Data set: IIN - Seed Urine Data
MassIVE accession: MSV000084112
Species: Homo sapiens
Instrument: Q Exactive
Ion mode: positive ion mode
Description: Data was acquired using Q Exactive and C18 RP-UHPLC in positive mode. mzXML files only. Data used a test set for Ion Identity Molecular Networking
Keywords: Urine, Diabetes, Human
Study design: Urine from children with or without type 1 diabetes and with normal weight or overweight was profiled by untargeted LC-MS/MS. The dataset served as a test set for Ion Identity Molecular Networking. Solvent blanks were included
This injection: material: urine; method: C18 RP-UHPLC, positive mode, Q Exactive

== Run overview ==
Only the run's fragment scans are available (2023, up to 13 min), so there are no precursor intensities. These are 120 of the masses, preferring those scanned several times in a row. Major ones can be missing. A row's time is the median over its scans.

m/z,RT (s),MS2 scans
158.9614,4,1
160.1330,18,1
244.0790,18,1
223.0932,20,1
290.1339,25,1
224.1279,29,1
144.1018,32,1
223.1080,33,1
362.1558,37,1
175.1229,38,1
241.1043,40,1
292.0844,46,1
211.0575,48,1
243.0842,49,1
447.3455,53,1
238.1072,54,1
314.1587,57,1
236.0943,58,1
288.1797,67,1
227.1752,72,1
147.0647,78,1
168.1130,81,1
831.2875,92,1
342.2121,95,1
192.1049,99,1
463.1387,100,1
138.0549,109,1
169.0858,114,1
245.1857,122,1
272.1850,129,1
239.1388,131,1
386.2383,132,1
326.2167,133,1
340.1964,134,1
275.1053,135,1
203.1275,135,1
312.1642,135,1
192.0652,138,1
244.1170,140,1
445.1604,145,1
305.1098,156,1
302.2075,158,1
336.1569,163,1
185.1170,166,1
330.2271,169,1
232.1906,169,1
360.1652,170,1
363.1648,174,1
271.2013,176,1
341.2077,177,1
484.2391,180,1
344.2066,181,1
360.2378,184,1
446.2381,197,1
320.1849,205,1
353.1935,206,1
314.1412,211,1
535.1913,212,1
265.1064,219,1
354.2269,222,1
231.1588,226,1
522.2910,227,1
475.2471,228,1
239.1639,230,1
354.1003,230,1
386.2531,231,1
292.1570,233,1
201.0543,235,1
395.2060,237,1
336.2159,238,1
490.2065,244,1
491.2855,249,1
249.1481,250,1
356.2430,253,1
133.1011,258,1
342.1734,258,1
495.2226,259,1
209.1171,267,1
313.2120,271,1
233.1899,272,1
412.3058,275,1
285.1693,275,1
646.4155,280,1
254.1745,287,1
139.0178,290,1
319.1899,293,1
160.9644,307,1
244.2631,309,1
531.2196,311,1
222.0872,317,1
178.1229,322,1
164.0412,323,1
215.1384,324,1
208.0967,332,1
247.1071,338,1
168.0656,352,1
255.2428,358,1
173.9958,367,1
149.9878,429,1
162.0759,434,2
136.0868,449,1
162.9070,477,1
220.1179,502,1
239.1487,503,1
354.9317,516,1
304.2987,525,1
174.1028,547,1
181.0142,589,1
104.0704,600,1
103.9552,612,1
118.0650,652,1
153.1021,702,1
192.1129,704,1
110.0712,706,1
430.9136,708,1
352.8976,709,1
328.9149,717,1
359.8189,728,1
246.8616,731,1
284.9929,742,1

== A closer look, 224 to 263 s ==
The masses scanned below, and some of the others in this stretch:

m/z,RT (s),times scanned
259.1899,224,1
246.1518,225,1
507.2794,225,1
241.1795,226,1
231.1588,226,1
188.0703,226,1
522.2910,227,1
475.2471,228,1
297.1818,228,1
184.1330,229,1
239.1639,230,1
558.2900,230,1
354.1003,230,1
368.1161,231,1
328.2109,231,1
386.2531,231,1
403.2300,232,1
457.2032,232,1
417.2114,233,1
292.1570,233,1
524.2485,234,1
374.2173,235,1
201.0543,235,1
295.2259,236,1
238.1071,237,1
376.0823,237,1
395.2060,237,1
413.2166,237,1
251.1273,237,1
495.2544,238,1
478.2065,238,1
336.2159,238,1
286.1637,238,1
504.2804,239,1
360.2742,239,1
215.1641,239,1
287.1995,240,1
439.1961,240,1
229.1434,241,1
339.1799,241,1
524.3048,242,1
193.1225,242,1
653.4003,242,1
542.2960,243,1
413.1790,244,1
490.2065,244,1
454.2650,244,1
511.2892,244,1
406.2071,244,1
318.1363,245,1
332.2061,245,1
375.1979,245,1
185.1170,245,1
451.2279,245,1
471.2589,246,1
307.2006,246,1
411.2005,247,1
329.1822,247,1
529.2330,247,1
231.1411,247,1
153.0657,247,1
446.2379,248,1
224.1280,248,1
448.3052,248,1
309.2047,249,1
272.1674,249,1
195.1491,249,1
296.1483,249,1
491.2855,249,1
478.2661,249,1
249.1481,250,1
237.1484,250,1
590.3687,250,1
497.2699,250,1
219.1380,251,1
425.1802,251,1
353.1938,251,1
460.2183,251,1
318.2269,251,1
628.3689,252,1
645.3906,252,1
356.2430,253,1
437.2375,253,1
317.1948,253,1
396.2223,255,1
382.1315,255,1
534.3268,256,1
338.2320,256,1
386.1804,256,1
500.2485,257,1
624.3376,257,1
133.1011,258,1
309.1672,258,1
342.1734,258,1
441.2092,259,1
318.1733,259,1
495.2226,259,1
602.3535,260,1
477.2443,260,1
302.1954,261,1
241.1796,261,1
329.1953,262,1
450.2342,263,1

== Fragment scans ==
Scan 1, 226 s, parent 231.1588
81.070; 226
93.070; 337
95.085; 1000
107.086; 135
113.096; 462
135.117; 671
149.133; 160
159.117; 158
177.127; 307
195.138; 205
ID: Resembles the [M+H]+ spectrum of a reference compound (CC(O)CCC(O)CC1CCC(=O)O1, m/z 203.1278); the precursor differs by +C2H4. That gives C12H22O4 ([M+H]+). The formula is firmer than the structure.
Peak assignments:
81.070 = C6H9+
93.070 = C7H9+
95.085 = C7H11+
107.086 = C8H11+
113.096 = C7H13O+
135.117 = C10H15+
149.133 = C11H17+
159.117 = C12H15+
177.127 = C12H17O+ loss of 3 H2O
195.138 = C12H19O2+ loss of 2 H2O

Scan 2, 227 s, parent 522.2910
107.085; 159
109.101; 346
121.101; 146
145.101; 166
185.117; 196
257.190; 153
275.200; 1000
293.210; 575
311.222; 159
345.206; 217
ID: Likely formula C24H40O11 ([M+NH4]+, ion C24H44NO11+). Estimated probability 0.97. Class: Fatty Acyls.
Peak assignments:
107.085 = C8H11+
109.101 = C8H13+
121.101 = C9H13+
145.101 = C11H13+
185.117 = C10H17O3+
257.190 = C18H25O+
275.200 = C18H27O2+
293.210 = C18H29O3+
311.222 = C18H31O4+
345.206 = C21H29O4+

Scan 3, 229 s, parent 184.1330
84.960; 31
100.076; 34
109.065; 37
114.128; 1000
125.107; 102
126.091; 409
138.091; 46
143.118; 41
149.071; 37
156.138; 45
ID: Ion formula C10H18NO2+; adduct and structure open. Estimated probability 0.99.
Peak assignments:
114.128 = C7H16N+ loss of C3H2O2
126.091 = C7H12NO+ loss of C3H6O
138.091 = C8H12NO+ loss of C2H6O
156.138 = C9H18NO+ loss of CO
Chance of each structure for C10H19NO3 [M+H-H2O]+:
0.29 N-Acetylaminooctanoic acid, CCCCCCC(NC(C)=O)C(=O)O
0.71 other

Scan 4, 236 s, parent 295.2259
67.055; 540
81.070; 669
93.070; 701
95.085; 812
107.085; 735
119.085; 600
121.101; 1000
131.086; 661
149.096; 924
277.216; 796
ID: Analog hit: 5-hydroxyculmorin | CC1(C)C(O)CCC2(C)C3C(O)CC2(C)C(O)C31 | [M+H-H2O]+ | delta +58.0419 | +C3H6O. Ion formula C18H31O3+. The scaffold is a hypothesis.
Peak assignments:
67.055 = C5H7+
81.070 = C6H9+
93.070 = C7H9+
95.085 = C7H11+
107.085 = C8H11+
119.085 = C9H11+
121.101 = C9H13+
131.086 = C10H11+
149.096 = C10H13O+
277.216 = C18H29O2+ loss of H2O

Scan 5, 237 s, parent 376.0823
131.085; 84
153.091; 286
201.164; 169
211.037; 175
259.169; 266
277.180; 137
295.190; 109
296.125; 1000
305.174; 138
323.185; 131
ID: Likely formula C16H19NO6S ([M+Na]+, ion C16H19NNaO6S+). This ion alone may not settle the call. Estimated probability 0.81.
Peak assignments:
131.085 = C10H11+
153.091 = C9H13O2+
211.037 = C11H8NaO3+
296.125 = C16H19NNaO3+ loss of SO3

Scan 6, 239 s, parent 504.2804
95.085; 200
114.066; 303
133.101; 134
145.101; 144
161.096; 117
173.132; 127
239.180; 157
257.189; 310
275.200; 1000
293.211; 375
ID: Likely formula C24H38O10 ([M+NH4]+, ion C24H42NO10+). Estimated probability 0.98.
Peak assignments:
95.085 = C7H11+
133.101 = C10H13+
145.101 = C11H13+
161.096 = C11H13O+
173.132 = C13H17+
239.180 = C18H23+
257.189 = C18H25O+
275.200 = C18H27O2+
293.211 = C18H29O3+

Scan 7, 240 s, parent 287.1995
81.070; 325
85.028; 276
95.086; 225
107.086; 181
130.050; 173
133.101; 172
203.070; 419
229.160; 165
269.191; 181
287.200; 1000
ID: Tentative composition C19H27O2+. May be an in-source fragment. Estimated probability 0.75.
Peak assignments:
81.070 = C6H9+
85.028 = C4H5O2+
95.086 = C7H11+
107.086 = C8H11+
133.101 = C10H13+
229.160 = C16H21O+ loss of C3H6O
287.200 = C19H27O2+ (precursor)

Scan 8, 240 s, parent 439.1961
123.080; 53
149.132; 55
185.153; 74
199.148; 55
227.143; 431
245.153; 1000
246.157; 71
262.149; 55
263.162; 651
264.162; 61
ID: Small ions: 149.132 C11H17+. Ranked ion formulas (unconfirmed): C19H33N2NaO6P+, score 0.27.

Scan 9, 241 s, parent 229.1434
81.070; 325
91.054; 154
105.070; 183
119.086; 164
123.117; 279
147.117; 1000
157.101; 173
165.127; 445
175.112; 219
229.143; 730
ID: Likely the lipid FA 12:2;O2 (C12H20O4, [M+H]+). Estimated probability 0.75.
Peak assignments:
81.070 = C6H9+
91.054 = C7H7+
105.070 = C8H9+
119.086 = C9H11+
123.117 = C9H15+
147.117 = C11H15+
157.101 = C12H13+
165.127 = C11H17O+ loss of CH2O2 + H2O
175.112 = C12H15O+ loss of 3 H2O
229.143 = C12H21O4+ (precursor)

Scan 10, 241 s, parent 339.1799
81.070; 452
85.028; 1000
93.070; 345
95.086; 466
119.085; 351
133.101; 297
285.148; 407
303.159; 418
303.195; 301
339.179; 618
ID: Likely formula C18H26O6 ([M+H]+, ion C18H27O6+). Estimated probability 0.91.
Peak assignments:
81.070 = C6H9+
85.028 = C4H5O2+
93.070 = C7H9+
95.086 = C7H11+
119.085 = C9H11+
133.101 = C10H13+
285.148 = C18H21O3+ loss of 3 H2O
303.159 = C18H23O4+ loss of 2 H2O
339.179 = C18H27O6+ (precursor)
Chance of each structure for C18H26O6 [M+H]+:
0.07 1,8-bis(6-oxooxan-3-yl)octane-3,6-dione, O=C(CCC(=O)CCC1CCC(=O)OC1)CCC1CCC(=O)OC1
0.03 3-[10-(2,5-dioxooxolan-3-yl)decyl]oxolane-2,5-dione, O=C1CC(CCCCCCCCCCC2CC(=O)OC2=O)C(=O)O1
0.90 other

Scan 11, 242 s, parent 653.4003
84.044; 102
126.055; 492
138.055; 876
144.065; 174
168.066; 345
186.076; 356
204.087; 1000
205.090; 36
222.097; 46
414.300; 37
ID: [M+H]+ of C34H56N2O10; a weak lead is CC(=O)NC1C(OC2CCC3(C)C(C2)CC(O)C2C3CCC3(C)C(C(C)CCC(=O)NCC(=O)O)CCC23)OC(CO)C(O)C1O or something close to it. Estimated probability 0.51. Class: Steroids and steroid derivatives.
Peak assignments:
84.044 = C4H6NO+
126.055 = C6H8NO2+
138.055 = C7H8NO2+
144.065 = C6H10NO3+
168.066 = C8H10NO3+
186.076 = C8H12NO4+
204.087 = C8H14NO5+
222.097 = C8H16NO6+

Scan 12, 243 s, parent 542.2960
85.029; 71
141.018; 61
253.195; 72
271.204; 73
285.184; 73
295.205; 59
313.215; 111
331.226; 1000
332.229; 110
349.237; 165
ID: Likely formula C27H40O10 ([M+NH4]+, ion C27H44NO10+). Estimated probability 0.93.
Peak assignments:
85.029 = C4H5O2+
141.018 = C6H5O4+
253.195 = C19H25+
271.204 = C19H27O+
285.184 = C19H25O2+
295.205 = C21H27O+
313.215 = C21H29O2+
331.226 = C21H31O3+
349.237 = C21H33O4+
Chance of each structure for C27H40O10 [M+NH4]+:
0.07 CC12CC(=O)C3C(CCC4CC(O)CCC43C)C1CCC2C(=O)COC1OC(C(=O)O)C(O)C(O)C1O
0.06 CC12CC(=O)C3C(CCC4CC(OC5OC(C(=O)O)C(O)C(O)C5O)CCC43C)C1CCC2C(=O)CO
0.87 other

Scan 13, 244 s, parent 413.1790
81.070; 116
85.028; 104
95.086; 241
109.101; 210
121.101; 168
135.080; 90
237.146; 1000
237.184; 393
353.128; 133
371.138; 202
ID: Likely formula C18H30O9 ([M+Na]+, ion C18H30NaO9+). Estimated probability 0.89.
Peak assignments:
81.070 = C6H9+
85.028 = C4H5O2+
95.086 = C7H11+
109.101 = C8H13+
121.101 = C9H13+
135.080 = C9H11O+
237.146 = C12H22NaO3+
237.184 = C15H25O2+

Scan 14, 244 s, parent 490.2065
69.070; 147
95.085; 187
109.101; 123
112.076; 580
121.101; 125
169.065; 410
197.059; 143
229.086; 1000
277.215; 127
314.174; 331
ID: Likely formula C25H31NO9 ([M+H]+, ion C25H32NO9+). Estimated probability 0.82.
Peak assignments:
69.070 = C5H9+
95.085 = C7H11+
109.101 = C8H13+
112.076 = C6H10NO+
121.101 = C9H13+
169.065 = C12H9O+
197.059 = C13H9O2+
229.086 = C14H13O3+
314.174 = C19H24NO3+
Chance of each structure for C25H31NO9 [M+H]+:
0.15 COc1cc(C=CC=CC=CC(=O)N2CCCCC2)ccc1OC1OC(C(=O)O)C(O)C(O)C1O (in silico)
0.85 other

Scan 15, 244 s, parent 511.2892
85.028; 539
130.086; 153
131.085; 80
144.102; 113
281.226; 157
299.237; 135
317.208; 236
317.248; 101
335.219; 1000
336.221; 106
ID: Ion formula C27H43O9+; adduct and structure open. A better scan would help confirm this.

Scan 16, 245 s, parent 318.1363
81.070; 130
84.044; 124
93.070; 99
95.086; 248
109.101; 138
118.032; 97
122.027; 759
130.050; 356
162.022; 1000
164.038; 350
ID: Tentative composition C14H24NO5S+. Estimated probability 0.53.
Peak assignments:
81.070 = C6H9+
84.044 = C4H6NO+
93.070 = C7H9+
95.086 = C7H11+
109.101 = C8H13+
118.032 = C4H8NOS+
122.027 = C3H8NO2S+
130.050 = C5H8NO3+
162.022 = C5H8NO3S+
164.038 = C5H10NO3S+

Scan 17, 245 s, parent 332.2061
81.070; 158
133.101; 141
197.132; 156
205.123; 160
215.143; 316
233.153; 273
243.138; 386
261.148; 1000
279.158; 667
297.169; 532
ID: Likely formula C16H26O6 ([M+NH4]+, ion C16H30NO6+). Estimated probability 0.98.
Peak assignments:
81.070 = C6H9+
133.101 = C10H13+
197.132 = C15H17+
205.123 = C13H17O2+
215.143 = C15H19O+
233.153 = C15H21O2+
243.138 = C16H19O2+
261.148 = C16H21O3+
279.158 = C16H23O4+ loss of 2 H2O + NH3
297.169 = C16H25O5+ loss of H2O + NH3

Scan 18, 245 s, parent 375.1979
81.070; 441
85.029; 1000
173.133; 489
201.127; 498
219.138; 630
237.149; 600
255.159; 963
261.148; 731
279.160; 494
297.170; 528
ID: Small ions: 173.133 C13H17+, 85.029 C4H5O2+, 81.070 C6H9+.

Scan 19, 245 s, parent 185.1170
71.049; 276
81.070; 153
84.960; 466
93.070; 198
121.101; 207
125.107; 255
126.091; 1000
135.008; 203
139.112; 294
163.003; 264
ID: Tentative composition C10H17O3+. Much of the strong signal is not assigned to this ion.

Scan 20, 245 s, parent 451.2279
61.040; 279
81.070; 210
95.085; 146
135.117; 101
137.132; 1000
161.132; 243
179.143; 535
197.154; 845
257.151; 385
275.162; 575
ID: Small ions: 161.132 C12H17+, 137.132 C10H17+, 135.117 C10H15+, 95.085 C7H11+, 81.070 C6H9+.

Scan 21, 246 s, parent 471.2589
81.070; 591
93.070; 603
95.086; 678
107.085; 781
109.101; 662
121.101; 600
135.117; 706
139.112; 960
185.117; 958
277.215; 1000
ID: Ion formula C24H39O9+; adduct and structure open. Estimated probability 0.91.
Peak assignments:
81.070 = C6H9+
93.070 = C7H9+
95.086 = C7H11+
107.085 = C8H11+
109.101 = C8H13+
121.101 = C9H13+
135.117 = C10H15+
139.112 = C9H15O+
185.117 = C10H17O3+
277.215 = C18H29O2+

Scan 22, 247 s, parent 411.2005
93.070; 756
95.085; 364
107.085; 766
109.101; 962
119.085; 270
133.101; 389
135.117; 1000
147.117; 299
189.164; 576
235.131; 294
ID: Tentative composition C21H31O8+. Estimated probability 0.81.
Peak assignments:
93.070 = C7H9+
95.085 = C7H11+
107.085 = C8H11+
109.101 = C8H13+
119.085 = C9H11+
133.101 = C10H13+
135.117 = C10H15+
147.117 = C11H15+
189.164 = C14H21+

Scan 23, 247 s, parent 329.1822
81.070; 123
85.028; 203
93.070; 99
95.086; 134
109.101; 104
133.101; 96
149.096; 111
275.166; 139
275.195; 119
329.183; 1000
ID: Small ions: 133.101 C10H13+, 109.101 C8H13+, 95.086 C7H11+, 93.070 C7H9+, 85.028 C4H5O2+, 81.070 C6H9+.

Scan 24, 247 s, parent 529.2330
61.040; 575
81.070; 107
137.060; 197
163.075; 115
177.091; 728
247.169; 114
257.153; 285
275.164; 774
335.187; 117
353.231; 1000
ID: Small ions: 81.070 C6H9+.

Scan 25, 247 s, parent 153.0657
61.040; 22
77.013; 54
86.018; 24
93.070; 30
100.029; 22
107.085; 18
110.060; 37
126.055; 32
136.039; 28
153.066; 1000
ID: [M+H]+ of C7H8N2O2, probably N1-Methyl-2-pyridone-5-carboxamide, Cn1cc(C(N)=O)ccc1=O. Estimated probability 0.84.
Peak assignments:
77.013 = C4HN2+ loss of C3H8O2
110.060 = C6H8NO+ loss of HNCO
126.055 = C6H8NO2+ loss of HCN
136.039 = C7H6NO2+ loss of NH3
153.066 = C7H9N2O2+ (precursor)
Chance of each structure for C7H8N2O2 [M+H]+:
0.84 N1-Methyl-2-pyridone-5-carboxamide, Cn1cc(C(N)=O)ccc1=O
0.16 other

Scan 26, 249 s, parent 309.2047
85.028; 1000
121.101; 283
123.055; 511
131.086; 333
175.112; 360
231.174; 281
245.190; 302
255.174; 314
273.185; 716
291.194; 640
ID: Ion formula C18H29O4+; adduct and structure open. Estimated probability 0.98.
Peak assignments:
85.028 = C4H5O2+
121.101 = C9H13+
131.086 = C10H11+
175.112 = C12H15O+
231.174 = C16H23O+ loss of C2H6O3
245.190 = C17H25O+ loss of CH2O2 + H2O
255.174 = C18H23O+ loss of 3 H2O
273.185 = C18H25O2+ loss of 2 H2O
291.194 = C18H27O3+ loss of H2O

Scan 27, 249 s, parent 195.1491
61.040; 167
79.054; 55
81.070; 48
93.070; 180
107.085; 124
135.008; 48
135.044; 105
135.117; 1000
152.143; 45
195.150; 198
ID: Ion formula C11H19N2O+; adduct and structure open. Estimated probability 0.96.
Peak assignments:
79.054 = C6H7+
81.070 = C6H9+
93.070 = C7H9+
107.085 = C8H11+ loss of C3H8N2O
135.117 = C10H15+ loss of CH4N2O
152.143 = C10H18N+ loss of HNCO
195.150 = C11H19N2O+ (precursor)

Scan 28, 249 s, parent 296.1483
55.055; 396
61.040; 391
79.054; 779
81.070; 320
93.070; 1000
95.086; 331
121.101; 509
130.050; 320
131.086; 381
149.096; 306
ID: Likely formula C15H21NO5 ([M+H]+, ion C15H22NO5+). Estimated probability 0.83.
Peak assignments:
55.055 = C4H7+
79.054 = C6H7+
81.070 = C6H9+
93.070 = C7H9+
95.086 = C7H11+
121.101 = C9H13+
130.050 = C5H8NO3+
131.086 = C10H11+
149.096 = C10H13O+

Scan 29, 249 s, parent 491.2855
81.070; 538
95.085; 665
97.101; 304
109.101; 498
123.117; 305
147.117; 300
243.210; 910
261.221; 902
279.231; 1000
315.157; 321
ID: Small ions: 147.117 C11H15+, 123.117 C9H15+, 109.101 C8H13+, 97.101 C7H13+, 95.085 C7H11+, 81.070 C6H9+.

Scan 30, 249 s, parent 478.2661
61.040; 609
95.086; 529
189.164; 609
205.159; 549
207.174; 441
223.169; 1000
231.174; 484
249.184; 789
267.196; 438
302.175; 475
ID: Small ions: 95.086 C7H11+.

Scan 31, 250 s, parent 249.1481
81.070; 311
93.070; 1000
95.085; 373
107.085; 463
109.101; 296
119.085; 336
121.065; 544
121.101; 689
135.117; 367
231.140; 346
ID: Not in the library, but it fragments like 7alpha-Hydroxydehydrocostus lactone (C=C1CCC2(O)C(=C)C(=O)OC2C2C(=C)CCC12) offset by +2.0157 = +H2. So [M+H]+ of C15H20O3. The formula is firmer than the structure.
Peak assignments:
81.070 = C6H9+
93.070 = C7H9+
95.085 = C7H11+
107.085 = C8H11+
109.101 = C8H13+
119.085 = C9H11+
121.065 = C8H9O+
121.101 = C9H13+
135.117 = C10H15+

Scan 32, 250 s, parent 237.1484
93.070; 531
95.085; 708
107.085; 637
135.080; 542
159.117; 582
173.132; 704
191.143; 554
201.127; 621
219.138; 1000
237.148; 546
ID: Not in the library, but it fragments like 8-[3-oxo-2-[(E)-pent-2-enyl]cyclopenten-1-yl]octanoic acid (CCC=CCC1=C(CCCCCCCC(=O)O)CCC1=O) offset by -56.0626 = -C4H8. Ion C14H21O3+, neutral C14H20O3. The scaffold is a hypothesis.
Peak assignments:
93.070 = C7H9+
95.085 = C7H11+
107.085 = C8H11+
135.080 = C9H11O+
159.117 = C12H15+ loss of C2H6O3
173.132 = C13H17+ loss of CH2O2 + H2O
191.143 = C13H19O+ loss of CH2O2
201.127 = C14H17O+ loss of 2 H2O
219.138 = C14H19O2+ loss of H2O
237.148 = C14H21O3+ (precursor)

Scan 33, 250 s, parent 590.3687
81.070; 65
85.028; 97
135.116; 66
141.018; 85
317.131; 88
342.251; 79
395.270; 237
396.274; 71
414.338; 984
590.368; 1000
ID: Tentative composition C33H52NO8+. Estimated probability 0.61.
Peak assignments:
81.070 = C6H9+
85.028 = C4H5O2+
135.116 = C10H15+
141.018 = C6H5O4+
317.131 = C25H17+
414.338 = C27H44NO2+
590.368 = C33H52NO8+ (precursor)

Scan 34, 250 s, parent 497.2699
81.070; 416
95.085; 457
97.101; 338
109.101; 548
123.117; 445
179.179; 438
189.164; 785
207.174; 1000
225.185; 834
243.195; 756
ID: Small ions: 123.117 C9H15+, 109.101 C8H13+, 97.101 C7H13+, 95.085 C7H11+, 81.070 C6H9+.

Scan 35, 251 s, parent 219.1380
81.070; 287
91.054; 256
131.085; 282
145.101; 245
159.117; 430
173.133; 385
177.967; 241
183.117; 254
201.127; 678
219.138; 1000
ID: Neutral losses: H2O to 201.127, 2 H2O to 183.117, CH2O2 to 173.133, C2H4O2 to 159.117. Small ions: 173.133 C13H17+, 159.117 C12H15+, 145.101 C11H13+, 131.085 C10H11+, 91.054 C7H7+, 81.070 C6H9+.

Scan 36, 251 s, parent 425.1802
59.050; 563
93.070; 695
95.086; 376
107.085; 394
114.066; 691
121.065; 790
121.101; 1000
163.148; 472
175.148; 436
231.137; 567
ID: Tentative composition C21H29O9+. Estimated probability 0.89.
Peak assignments:
59.050 = C3H7O+
93.070 = C7H9+
95.086 = C7H11+
107.085 = C8H11+
121.065 = C8H9O+
121.101 = C9H13+
163.148 = C12H19+
175.148 = C13H19+
231.137 = C15H19O2+

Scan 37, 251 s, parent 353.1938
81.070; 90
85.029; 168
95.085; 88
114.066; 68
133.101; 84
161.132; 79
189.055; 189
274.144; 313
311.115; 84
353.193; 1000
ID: Small ions: 161.132 C12H17+, 133.101 C10H13+, 95.085 C7H11+, 85.029 C4H5O2+, 81.070 C6H9+.

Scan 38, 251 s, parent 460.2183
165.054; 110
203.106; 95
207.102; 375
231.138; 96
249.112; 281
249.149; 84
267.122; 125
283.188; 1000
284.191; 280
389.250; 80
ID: Ion formula C21H34NO10+; adduct and structure open. A better scan would help confirm this.

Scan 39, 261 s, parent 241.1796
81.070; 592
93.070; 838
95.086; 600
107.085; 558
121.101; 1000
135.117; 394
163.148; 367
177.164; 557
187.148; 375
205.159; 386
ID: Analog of 2-(7-hydroxy-6-methyloctyl)-2H-furan-5-one (CC(O)C(C)CCCCCC1C=CC(=O)O1); mass difference +14.0157, +CH2. So [M+H]+ of C14H24O3. The link is tentative.
Peak assignments:
81.070 = C6H9+
93.070 = C7H9+
95.086 = C7H11+
107.085 = C8H11+
121.101 = C9H13+
135.117 = C10H15+
163.148 = C12H19+ loss of C2H6O3
177.164 = C13H21+ loss of CH2O2 + H2O
187.148 = C14H19+ loss of 3 H2O
205.159 = C14H21O+ loss of 2 H2O

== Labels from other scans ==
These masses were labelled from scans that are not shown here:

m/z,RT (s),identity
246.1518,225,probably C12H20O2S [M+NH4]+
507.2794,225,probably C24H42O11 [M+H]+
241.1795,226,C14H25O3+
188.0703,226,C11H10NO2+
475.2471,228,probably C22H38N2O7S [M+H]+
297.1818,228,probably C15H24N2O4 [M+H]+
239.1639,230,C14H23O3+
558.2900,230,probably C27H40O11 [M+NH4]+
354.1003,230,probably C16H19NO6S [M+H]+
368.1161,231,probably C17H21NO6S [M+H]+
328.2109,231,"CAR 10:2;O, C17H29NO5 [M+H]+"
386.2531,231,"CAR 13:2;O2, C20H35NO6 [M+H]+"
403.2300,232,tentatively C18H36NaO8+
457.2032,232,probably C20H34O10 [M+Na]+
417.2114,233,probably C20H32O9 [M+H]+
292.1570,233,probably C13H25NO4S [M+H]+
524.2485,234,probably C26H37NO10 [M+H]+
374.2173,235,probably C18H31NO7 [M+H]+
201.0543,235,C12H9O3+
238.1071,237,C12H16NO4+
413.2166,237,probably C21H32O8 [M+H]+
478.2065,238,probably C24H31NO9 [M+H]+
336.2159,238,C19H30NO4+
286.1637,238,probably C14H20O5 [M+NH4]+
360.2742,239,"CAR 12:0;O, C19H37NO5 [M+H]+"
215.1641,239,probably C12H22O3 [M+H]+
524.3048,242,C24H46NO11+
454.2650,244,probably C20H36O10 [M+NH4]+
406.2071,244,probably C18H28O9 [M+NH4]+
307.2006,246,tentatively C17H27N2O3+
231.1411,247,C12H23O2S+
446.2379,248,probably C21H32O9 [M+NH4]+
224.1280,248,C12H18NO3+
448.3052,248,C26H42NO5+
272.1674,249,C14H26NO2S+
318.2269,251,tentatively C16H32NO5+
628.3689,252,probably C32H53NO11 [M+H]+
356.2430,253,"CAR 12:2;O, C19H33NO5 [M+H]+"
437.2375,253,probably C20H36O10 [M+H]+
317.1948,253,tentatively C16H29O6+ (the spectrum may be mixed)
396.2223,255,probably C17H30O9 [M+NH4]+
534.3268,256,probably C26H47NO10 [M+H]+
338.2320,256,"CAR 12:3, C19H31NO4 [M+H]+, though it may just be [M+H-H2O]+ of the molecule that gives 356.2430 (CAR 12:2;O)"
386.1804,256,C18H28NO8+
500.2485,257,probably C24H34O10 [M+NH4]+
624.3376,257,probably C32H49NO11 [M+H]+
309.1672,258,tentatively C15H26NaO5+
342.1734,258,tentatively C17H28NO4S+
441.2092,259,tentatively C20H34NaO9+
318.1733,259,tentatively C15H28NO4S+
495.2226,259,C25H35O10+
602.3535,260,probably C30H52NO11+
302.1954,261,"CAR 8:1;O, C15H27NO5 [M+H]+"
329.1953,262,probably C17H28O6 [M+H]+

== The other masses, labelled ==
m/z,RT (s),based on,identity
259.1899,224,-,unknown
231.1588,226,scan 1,probably C12H22O4 [M+H]+
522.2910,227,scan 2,probably C24H40O11 [M+NH4]+
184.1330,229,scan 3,C10H18NO2+
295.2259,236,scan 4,C18H31O3+
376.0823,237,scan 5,probably C16H19NO6S [M+Na]+
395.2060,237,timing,probably [M+H-H2O]+ of the molecule that gives 413.2166 (C21H32O8)
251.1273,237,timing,probably [M+H-H2O]+ of the molecule that gives 286.1637 (C14H20O5)
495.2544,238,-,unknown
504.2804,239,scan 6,probably C24H38O10 [M+NH4]+
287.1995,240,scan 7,tentatively C19H27O2+
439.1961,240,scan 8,unknown
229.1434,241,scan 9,"likely FA 12:2;O2, C12H20O4 [M+H]+"
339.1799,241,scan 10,"probably C18H26O6 [M+H]+, in a PEG-type series, so probably a contaminant"
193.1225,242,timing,probably [M+H-2H2O]+ of the molecule that gives 229.1434 (likely FA 12:2;O2)
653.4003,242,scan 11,"tentatively CC(=O)NC1C(OC2CCC3(C)C(C2)CC(O)C2C3CCC3(C)C(C(C)CCC(=O)NCC(=O)O)CCC23)OC(CO)C(O)C1O or an isomer, C34H56N2O10 [M+H]+"
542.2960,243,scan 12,probably C27H40O10 [M+NH4]+
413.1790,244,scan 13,probably C18H30O9 [M+Na]+
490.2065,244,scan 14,probably C25H31NO9 [M+H]+
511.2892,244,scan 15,probably C27H43O9+
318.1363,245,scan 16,tentatively C14H24NO5S+
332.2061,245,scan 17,probably C16H26O6 [M+NH4]+
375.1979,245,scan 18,unknown
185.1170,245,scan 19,tentatively C10H17O3+ (the spectrum may be mixed)
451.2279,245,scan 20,unknown
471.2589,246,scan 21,C24H39O9+
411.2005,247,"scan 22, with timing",probably [M+H-H2O]+ of the molecule that gives 446.2379 (C21H32O9)
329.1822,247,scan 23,unknown
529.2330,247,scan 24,unknown
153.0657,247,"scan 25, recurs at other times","likely N1-Methyl-2-pyridone-5-carboxamide, C7H8N2O2 [M+H]+ (perhaps background, or a peak's tail)"
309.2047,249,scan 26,C18H29O4+
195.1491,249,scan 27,C11H19N2O+
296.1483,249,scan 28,probably C15H21NO5 [M+H]+
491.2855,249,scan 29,unknown
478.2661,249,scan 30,unknown
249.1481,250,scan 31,probably C15H20O3 [M+H]+
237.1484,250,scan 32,C14H21O3+
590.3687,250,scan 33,tentatively C33H52NO8+
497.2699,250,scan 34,unknown
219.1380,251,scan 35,unknown
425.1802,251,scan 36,tentatively C21H29O9+
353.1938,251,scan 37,unknown
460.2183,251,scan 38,probably C21H34NO10+
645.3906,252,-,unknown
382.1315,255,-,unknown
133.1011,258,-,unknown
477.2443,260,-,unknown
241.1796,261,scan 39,probably C14H24O3 [M+H]+
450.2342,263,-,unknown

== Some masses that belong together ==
- At 237 s, 2 masses probably come from one molecule, C21H32O8: 413.2166 [M+H]+ and 395.2060 [M+H-H2O]+.
- At 238 s, 2 masses probably come from one molecule, C14H20O5: 286.1637 [M+NH4]+ and 251.1273 [M+H-H2O]+.
- At 241 s, 2 masses probably come from one molecule, likely FA 12:2;O2 (C12H20O4): 229.1434 [M+H]+ and 193.1225 [M+H-2H2O]+.
- At 248 s, 2 masses probably come from one molecule, C21H32O9: 446.2379 [M+NH4]+ and 411.2005 [M+H-H2O]+.